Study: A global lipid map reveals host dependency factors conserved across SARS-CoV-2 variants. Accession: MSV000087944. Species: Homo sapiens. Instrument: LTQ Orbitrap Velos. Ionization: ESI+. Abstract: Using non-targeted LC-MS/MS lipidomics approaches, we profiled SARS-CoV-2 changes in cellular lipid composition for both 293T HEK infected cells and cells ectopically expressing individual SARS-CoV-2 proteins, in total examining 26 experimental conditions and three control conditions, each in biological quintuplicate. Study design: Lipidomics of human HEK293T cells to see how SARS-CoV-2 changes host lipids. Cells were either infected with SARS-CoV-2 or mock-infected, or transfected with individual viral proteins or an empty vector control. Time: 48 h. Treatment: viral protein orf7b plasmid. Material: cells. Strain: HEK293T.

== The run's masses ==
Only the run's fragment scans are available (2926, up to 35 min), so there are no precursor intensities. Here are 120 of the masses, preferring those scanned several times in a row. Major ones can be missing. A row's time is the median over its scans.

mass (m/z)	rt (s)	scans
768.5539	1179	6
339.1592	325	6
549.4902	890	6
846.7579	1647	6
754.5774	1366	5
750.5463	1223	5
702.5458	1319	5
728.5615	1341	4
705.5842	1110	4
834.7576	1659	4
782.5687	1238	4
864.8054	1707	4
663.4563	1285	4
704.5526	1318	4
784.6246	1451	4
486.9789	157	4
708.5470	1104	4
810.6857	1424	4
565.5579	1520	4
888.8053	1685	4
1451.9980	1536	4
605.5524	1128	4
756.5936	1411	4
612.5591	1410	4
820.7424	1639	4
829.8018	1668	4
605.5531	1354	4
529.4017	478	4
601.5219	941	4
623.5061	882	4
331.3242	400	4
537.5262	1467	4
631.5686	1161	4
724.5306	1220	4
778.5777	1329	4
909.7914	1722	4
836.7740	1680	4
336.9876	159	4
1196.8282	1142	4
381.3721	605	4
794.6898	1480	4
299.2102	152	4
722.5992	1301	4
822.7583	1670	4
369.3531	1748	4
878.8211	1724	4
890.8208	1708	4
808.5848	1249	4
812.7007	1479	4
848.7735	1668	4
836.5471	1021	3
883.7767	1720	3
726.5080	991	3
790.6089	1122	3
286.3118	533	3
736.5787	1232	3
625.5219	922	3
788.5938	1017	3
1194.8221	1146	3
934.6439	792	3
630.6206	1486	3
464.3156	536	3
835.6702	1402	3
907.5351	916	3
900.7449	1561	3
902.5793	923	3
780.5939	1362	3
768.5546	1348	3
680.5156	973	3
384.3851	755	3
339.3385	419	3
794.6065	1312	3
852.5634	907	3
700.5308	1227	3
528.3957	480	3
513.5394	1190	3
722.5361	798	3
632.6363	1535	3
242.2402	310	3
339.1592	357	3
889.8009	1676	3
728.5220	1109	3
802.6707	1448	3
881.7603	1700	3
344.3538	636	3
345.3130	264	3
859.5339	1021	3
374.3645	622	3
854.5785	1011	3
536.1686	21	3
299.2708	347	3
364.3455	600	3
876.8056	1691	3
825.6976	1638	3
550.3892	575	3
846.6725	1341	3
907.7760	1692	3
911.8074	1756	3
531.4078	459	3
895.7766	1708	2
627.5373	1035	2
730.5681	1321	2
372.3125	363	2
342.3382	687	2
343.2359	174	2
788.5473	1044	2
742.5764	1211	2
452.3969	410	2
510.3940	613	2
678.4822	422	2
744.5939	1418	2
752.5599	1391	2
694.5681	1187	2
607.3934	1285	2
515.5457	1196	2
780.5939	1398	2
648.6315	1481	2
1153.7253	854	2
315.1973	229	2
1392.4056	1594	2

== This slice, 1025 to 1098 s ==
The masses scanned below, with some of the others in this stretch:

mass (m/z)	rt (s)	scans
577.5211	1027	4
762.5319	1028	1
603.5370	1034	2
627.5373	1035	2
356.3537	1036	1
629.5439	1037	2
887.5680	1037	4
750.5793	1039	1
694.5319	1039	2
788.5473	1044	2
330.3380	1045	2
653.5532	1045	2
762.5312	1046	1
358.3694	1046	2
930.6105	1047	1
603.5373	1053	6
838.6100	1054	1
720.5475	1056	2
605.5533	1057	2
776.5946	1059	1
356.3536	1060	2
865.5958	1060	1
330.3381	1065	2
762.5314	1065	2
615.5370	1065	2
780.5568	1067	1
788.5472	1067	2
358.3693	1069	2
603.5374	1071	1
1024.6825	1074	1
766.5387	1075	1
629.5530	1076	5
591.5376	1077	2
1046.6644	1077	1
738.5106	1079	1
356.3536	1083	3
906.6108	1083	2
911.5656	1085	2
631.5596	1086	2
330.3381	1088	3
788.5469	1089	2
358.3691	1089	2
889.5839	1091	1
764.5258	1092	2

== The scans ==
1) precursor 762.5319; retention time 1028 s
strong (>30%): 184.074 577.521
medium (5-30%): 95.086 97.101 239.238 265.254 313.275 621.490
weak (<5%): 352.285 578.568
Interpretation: Tentatively the lipid PS 34:1 (C40H76NO10P, [M+H]+). (p = 0.51).
Assigned peaks: m/z 95.086 C7H11+; m/z 97.101 C7H13+; m/z 184.074 C5H15NO4P+; m/z 239.238 C16H31O+; m/z 265.254 C18H33O+; m/z 313.275 C19H37O3+; m/z 577.521 C37H69O4+

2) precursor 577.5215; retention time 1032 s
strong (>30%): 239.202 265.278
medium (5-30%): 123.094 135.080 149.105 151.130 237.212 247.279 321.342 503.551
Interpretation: Ion formula probably C37H69O4+. A better scan would help confirm this. Much of the strong signal is not assigned to this ion.

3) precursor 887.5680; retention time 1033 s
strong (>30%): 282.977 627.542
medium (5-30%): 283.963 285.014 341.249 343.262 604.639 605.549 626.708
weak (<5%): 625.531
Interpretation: Ion formula probably C47H84O13P+. A better scan would help confirm this.

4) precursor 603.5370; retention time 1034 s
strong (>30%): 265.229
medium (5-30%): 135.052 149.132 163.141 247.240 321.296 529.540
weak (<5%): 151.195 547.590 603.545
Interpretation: Ion formula probably C39H71O4+. Much of the strong signal is not assigned to this ion.

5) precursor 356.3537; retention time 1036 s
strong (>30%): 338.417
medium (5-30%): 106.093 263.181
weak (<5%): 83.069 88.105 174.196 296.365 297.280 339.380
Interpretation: Ion formula C22H46NO2+; adduct and structure open. Much of the strong signal is not assigned to this ion.

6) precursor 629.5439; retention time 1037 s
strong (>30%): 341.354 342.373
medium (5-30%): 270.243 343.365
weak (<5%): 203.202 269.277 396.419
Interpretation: Ion formula probably C41H71O4+. What was isolated is the M+2 isotope of that ion.

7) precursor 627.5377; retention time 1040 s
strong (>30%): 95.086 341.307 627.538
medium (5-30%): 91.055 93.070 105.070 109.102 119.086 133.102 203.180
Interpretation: Ion formula probably C41H71O4+.
Assigned peaks: m/z 91.055 C7H7+; m/z 93.070 C7H9+; m/z 95.086 C7H11+; m/z 105.070 C8H9+; m/z 109.102 C8H13+; m/z 119.086 C9H11+; m/z 133.102 C10H13+; m/z 203.180 C15H23+; m/z 341.307 C21H41O3+; m/z 627.538 C41H71O4+ (precursor)

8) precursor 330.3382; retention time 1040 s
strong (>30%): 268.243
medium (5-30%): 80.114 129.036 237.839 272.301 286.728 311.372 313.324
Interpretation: Ion formula probably C20H44NO2+. Much of the strong signal is not assigned to this ion.

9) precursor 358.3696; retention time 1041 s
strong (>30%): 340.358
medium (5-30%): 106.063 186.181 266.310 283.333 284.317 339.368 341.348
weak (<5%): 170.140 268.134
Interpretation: Likely formula C22H47NO2 ([M+H]+, ion C22H48NO2+). (p = 0.74).
Chance of each structure for C22H44O2 [M+NH4]+: behenic-acid, CCCCCCCCCCCCCCCCCCCCCC(=O)O: 0.16; none of these: 0.84
Assigned peaks: m/z 340.358 C22H46NO+

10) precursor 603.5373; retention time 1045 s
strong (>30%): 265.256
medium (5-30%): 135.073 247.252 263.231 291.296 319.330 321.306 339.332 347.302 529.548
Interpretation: Ion formula probably C39H71O4+. Much of the strong signal is not assigned to this ion.

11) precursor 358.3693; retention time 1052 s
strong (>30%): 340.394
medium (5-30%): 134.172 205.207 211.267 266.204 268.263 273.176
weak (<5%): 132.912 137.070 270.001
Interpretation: Ion formula probably C22H48NO2+.

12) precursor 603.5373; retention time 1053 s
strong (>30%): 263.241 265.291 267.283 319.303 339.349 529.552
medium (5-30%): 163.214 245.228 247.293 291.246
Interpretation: Ion formula C39H71O4+; adduct and structure open. Much of the strong signal is not assigned to this ion.

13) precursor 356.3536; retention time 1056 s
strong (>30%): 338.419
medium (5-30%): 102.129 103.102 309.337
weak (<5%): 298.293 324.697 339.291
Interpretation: Ion formula C22H46NO2+; adduct and structure open. Much of the strong signal is not assigned to this ion.

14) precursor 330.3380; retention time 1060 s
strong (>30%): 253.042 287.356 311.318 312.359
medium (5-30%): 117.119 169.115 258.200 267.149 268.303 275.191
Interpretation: Ion formula probably C20H44NO2+. Much of the strong signal is not assigned to this ion.

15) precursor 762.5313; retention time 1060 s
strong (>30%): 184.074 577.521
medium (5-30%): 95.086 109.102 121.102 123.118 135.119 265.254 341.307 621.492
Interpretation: Level 3: PS 34:1 | C40H76NO10P | [M+H]+.
Assigned peaks: m/z 95.086 C7H11+; m/z 109.102 C8H13+; m/z 121.102 C9H13+; m/z 123.118 C9H15+; m/z 265.254 C18H33O+; m/z 341.307 C21H41O3+; m/z 577.521 C37H69O4+

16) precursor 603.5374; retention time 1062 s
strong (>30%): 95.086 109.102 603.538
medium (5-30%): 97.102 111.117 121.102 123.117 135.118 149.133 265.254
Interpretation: Ion formula C39H71O4+; adduct and structure open. (p = 1.00).
Assigned peaks: m/z 95.086 C7H11+; m/z 97.102 C7H13+; m/z 109.102 C8H13+; m/z 111.117 C8H15+; m/z 121.102 C9H13+; m/z 123.117 C9H15+; m/z 135.118 C10H15+; m/z 149.133 C11H17+; m/z 265.254 C18H33O+; m/z 603.538 C39H71O4+ (precursor)

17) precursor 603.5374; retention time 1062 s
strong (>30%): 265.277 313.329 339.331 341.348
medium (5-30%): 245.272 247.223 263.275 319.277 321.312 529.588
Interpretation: Ion formula probably C39H71O4+. Much of the strong signal is not assigned to this ion.

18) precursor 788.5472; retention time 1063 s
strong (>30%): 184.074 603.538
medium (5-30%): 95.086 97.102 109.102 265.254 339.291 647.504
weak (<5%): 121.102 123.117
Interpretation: [M+H]+ of PS 36:2, C42H78NO10P (rule-based lipid annotation).
Assigned peaks: m/z 95.086 C7H11+; m/z 97.102 C7H13+; m/z 109.102 C8H13+; m/z 121.102 C9H13+; m/z 123.117 C9H15+; m/z 265.254 C18H33O+; m/z 339.291 C21H39O3+; m/z 603.538 C39H71O4+; m/z 647.504 C36H72O7P+

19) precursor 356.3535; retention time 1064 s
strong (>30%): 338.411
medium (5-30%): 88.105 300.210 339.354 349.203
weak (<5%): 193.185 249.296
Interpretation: Ion formula probably C22H46NO2+. A better scan would help confirm this. Much of the strong signal is not assigned to this ion.

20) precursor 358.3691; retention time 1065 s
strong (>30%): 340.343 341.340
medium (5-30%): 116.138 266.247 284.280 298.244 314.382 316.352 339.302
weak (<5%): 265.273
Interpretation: Ion formula probably C22H48NO2+. Much of the strong signal is not assigned to this ion.

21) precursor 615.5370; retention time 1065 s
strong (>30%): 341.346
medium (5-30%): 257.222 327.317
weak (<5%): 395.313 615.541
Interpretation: Ion formula probably C40H71O4+. A better scan would help confirm this. Much of the strong signal is not assigned to this ion.

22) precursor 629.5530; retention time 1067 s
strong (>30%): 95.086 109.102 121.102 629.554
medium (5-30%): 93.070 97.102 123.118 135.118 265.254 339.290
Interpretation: Ion formula probably C41H73O4+.
Assigned peaks: m/z 93.070 C7H9+; m/z 95.086 C7H11+; m/z 97.102 C7H13+; m/z 109.102 C8H13+; m/z 121.102 C9H13+; m/z 123.118 C9H15+; m/z 135.118 C10H15+; m/z 265.254 C18H33O+; m/z 339.290 C21H39O3+; m/z 629.554 C41H73O4+ (precursor)

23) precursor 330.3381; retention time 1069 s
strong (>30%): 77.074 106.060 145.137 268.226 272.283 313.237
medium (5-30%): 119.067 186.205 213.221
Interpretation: Likely formula C20H40O2 ([M+NH4]+, ion C20H44NO2+). Much of the strong signal is not assigned to this ion.

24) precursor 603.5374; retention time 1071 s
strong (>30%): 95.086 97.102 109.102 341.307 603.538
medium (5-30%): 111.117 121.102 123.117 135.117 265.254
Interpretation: Ion formula C39H71O4+; adduct and structure open. (p = 1.00). Class: Glycerolipids.
Assigned peaks: m/z 95.086 C7H11+; m/z 97.102 C7H13+; m/z 109.102 C8H13+; m/z 111.117 C8H15+; m/z 121.102 C9H13+; m/z 123.117 C9H15+; m/z 135.117 C10H15+; m/z 265.254 C18H33O+; m/z 341.307 C21H41O3+; m/z 603.538 C39H71O4+ (precursor)

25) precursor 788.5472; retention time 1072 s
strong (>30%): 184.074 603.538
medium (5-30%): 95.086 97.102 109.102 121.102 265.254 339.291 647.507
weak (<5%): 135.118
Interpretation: Lipid: PS 36:2 (C42H78NO10P, [M+H]+). Sum composition; the individual chains are not resolved.
Assigned peaks: m/z 95.086 C7H11+; m/z 97.102 C7H13+; m/z 109.102 C8H13+; m/z 121.102 C9H13+; m/z 135.118 C10H15+; m/z 265.254 C18H33O+; m/z 339.291 C21H39O3+; m/z 603.538 C39H71O4+; m/z 647.507 C39H70NO4P+•

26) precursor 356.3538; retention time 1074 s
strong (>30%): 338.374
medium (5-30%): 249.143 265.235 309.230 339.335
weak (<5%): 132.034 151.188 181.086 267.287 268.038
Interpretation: Ion formula C22H46NO2+; adduct and structure open. Much of the strong signal is not assigned to this ion.

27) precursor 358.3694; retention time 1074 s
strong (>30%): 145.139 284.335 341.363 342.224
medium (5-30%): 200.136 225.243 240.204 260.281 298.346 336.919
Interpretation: Ion formula probably C22H48NO2+.

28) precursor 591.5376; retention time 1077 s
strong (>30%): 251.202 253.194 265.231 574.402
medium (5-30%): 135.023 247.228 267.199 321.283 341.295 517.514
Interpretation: Ion formula probably C38H71O4+. A better scan would help confirm this. Much of the strong signal is not assigned to this ion.

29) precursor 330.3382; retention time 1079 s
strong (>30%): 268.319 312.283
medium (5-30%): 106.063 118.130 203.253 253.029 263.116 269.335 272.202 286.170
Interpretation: Ion formula C20H44NO2+; adduct and structure open. Much of the strong signal is not assigned to this ion.

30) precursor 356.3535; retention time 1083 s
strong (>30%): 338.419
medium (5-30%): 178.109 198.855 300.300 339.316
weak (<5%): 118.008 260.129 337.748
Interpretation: Ion formula C22H46NO2+; adduct and structure open. Much of the strong signal is not assigned to this ion.

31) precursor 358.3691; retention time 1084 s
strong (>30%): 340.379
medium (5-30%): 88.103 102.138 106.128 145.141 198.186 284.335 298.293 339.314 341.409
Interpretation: Ion formula probably C22H48NO2+.

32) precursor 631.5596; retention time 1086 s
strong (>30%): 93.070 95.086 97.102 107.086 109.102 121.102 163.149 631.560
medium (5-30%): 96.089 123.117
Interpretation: Fragments with one fitting formula: 163.149 C12H19+, 123.117 C9H15+, 121.102 C9H13+, 109.102 C8H13+, 107.086 C8H11+, 97.102 C7H13+, 95.086 C7H11+, 93.070 C7H9+. Formula: undetermined. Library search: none.

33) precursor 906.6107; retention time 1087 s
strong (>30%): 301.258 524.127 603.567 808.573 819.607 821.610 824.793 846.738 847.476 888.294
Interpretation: Ion formula probably C47H89NO13P+.

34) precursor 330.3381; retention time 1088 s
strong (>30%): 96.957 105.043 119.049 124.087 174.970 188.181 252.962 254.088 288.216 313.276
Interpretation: Ion formula C20H44NO2+; adduct and structure open. Much of the strong signal is not assigned to this ion.

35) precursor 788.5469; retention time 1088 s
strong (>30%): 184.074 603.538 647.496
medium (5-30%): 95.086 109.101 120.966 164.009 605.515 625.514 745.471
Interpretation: Likely formula C42H78NO10P ([M+H]+, ion C42H79NO10P+). (p = 0.96). Class: Glycerophospholipids.
Assigned peaks: m/z 95.086 C7H11+; m/z 109.101 C8H13+; m/z 184.074 C5H15NO4P+; m/z 603.538 C39H71O4+; m/z 605.515 C38H69O5+

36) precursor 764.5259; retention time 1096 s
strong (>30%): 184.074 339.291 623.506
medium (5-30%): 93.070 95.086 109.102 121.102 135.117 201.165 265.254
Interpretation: Ion formula C43H75NO8P+; adduct and structure open. (p = 0.99). Class: Glycerophospholipids.
Assigned peaks: m/z 93.070 C7H9+; m/z 95.086 C7H11+; m/z 109.102 C8H13+; m/z 121.102 C9H13+; m/z 135.117 C10H15+; m/z 184.074 C5H15NO4P+; m/z 201.165 C15H21+; m/z 265.254 C18H33O+; m/z 339.291 C21H39O3+; m/z 623.506 C41H67O4+

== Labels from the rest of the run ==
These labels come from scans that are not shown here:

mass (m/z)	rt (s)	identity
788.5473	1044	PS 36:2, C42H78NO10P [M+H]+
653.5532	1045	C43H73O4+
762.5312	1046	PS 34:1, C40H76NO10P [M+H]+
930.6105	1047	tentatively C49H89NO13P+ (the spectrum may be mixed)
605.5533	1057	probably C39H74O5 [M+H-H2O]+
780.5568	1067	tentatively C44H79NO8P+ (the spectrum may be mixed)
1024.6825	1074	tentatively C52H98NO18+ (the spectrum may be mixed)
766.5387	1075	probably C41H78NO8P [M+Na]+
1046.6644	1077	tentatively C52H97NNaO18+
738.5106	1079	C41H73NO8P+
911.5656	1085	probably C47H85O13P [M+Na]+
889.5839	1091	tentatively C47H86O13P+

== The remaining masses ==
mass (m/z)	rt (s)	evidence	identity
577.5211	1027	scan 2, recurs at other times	tentatively C37H69O4+ (the spectrum may be mixed) (perhaps background, or a peak's tail)
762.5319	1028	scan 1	tentatively PS 34:1, C40H76NO10P [M+H]+
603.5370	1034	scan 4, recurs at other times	tentatively C39H71O4+ (the spectrum may be mixed) (perhaps background, or a peak's tail)
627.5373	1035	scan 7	tentatively C41H71O4+
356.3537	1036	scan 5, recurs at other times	probably C22H46NO2+ (the spectrum may be mixed) (perhaps background, or a peak's tail)
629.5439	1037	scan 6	perhaps an isotope peak of C41H71O4+
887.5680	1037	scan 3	tentatively C47H84O13P+
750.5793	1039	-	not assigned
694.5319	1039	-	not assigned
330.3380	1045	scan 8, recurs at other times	tentatively C20H44NO2+ (the spectrum may be mixed) (perhaps background, or a peak's tail)
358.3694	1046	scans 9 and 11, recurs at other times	probably C22H47NO2 [M+H]+ (perhaps background, or a peak's tail)
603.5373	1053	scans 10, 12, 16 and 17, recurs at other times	tentatively C39H71O4+ (the spectrum may be mixed) (perhaps background, or a peak's tail)
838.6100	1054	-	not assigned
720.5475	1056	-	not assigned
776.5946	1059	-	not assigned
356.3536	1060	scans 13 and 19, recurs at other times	probably C22H46NO2+ (the spectrum may be mixed) (perhaps background, or a peak's tail)
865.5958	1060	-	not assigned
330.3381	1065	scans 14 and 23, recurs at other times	probably C20H40O2 [M+NH4]+ (the spectrum may be mixed) (perhaps background, or a peak's tail)
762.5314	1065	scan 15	PS 34:1, C40H76NO10P [M+H]+
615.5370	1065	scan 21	tentatively C40H71O4+ (the spectrum may be mixed)
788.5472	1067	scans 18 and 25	PS 36:2, C42H78NO10P [M+H]+
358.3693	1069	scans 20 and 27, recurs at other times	tentatively C22H48NO2+ (the spectrum may be mixed) (perhaps background, or a peak's tail)
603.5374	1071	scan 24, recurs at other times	C39H71O4+ (perhaps background, or a peak's tail)
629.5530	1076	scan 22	tentatively C41H73O4+
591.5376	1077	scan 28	tentatively C38H71O4+ (the spectrum may be mixed)
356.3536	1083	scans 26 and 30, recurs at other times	probably C22H46NO2+ (the spectrum may be mixed) (perhaps background, or a peak's tail)
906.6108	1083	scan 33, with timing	probably [M+NH4]+ of the molecule that gives 911.5656 (C47H85O13P)
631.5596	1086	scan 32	not assigned
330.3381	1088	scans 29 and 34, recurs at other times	probably C20H44NO2+ (the spectrum may be mixed) (perhaps background, or a peak's tail)
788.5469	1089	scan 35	probably C42H78NO10P [M+H]+
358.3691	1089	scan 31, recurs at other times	tentatively C22H48NO2+ (perhaps background, or a peak's tail)
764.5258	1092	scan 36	C43H75NO8P+

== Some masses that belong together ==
- At 1085 s, 2 masses probably come from one molecule, C47H85O13P: 911.5656 [M+Na]+ and 906.6108 [M+NH4]+.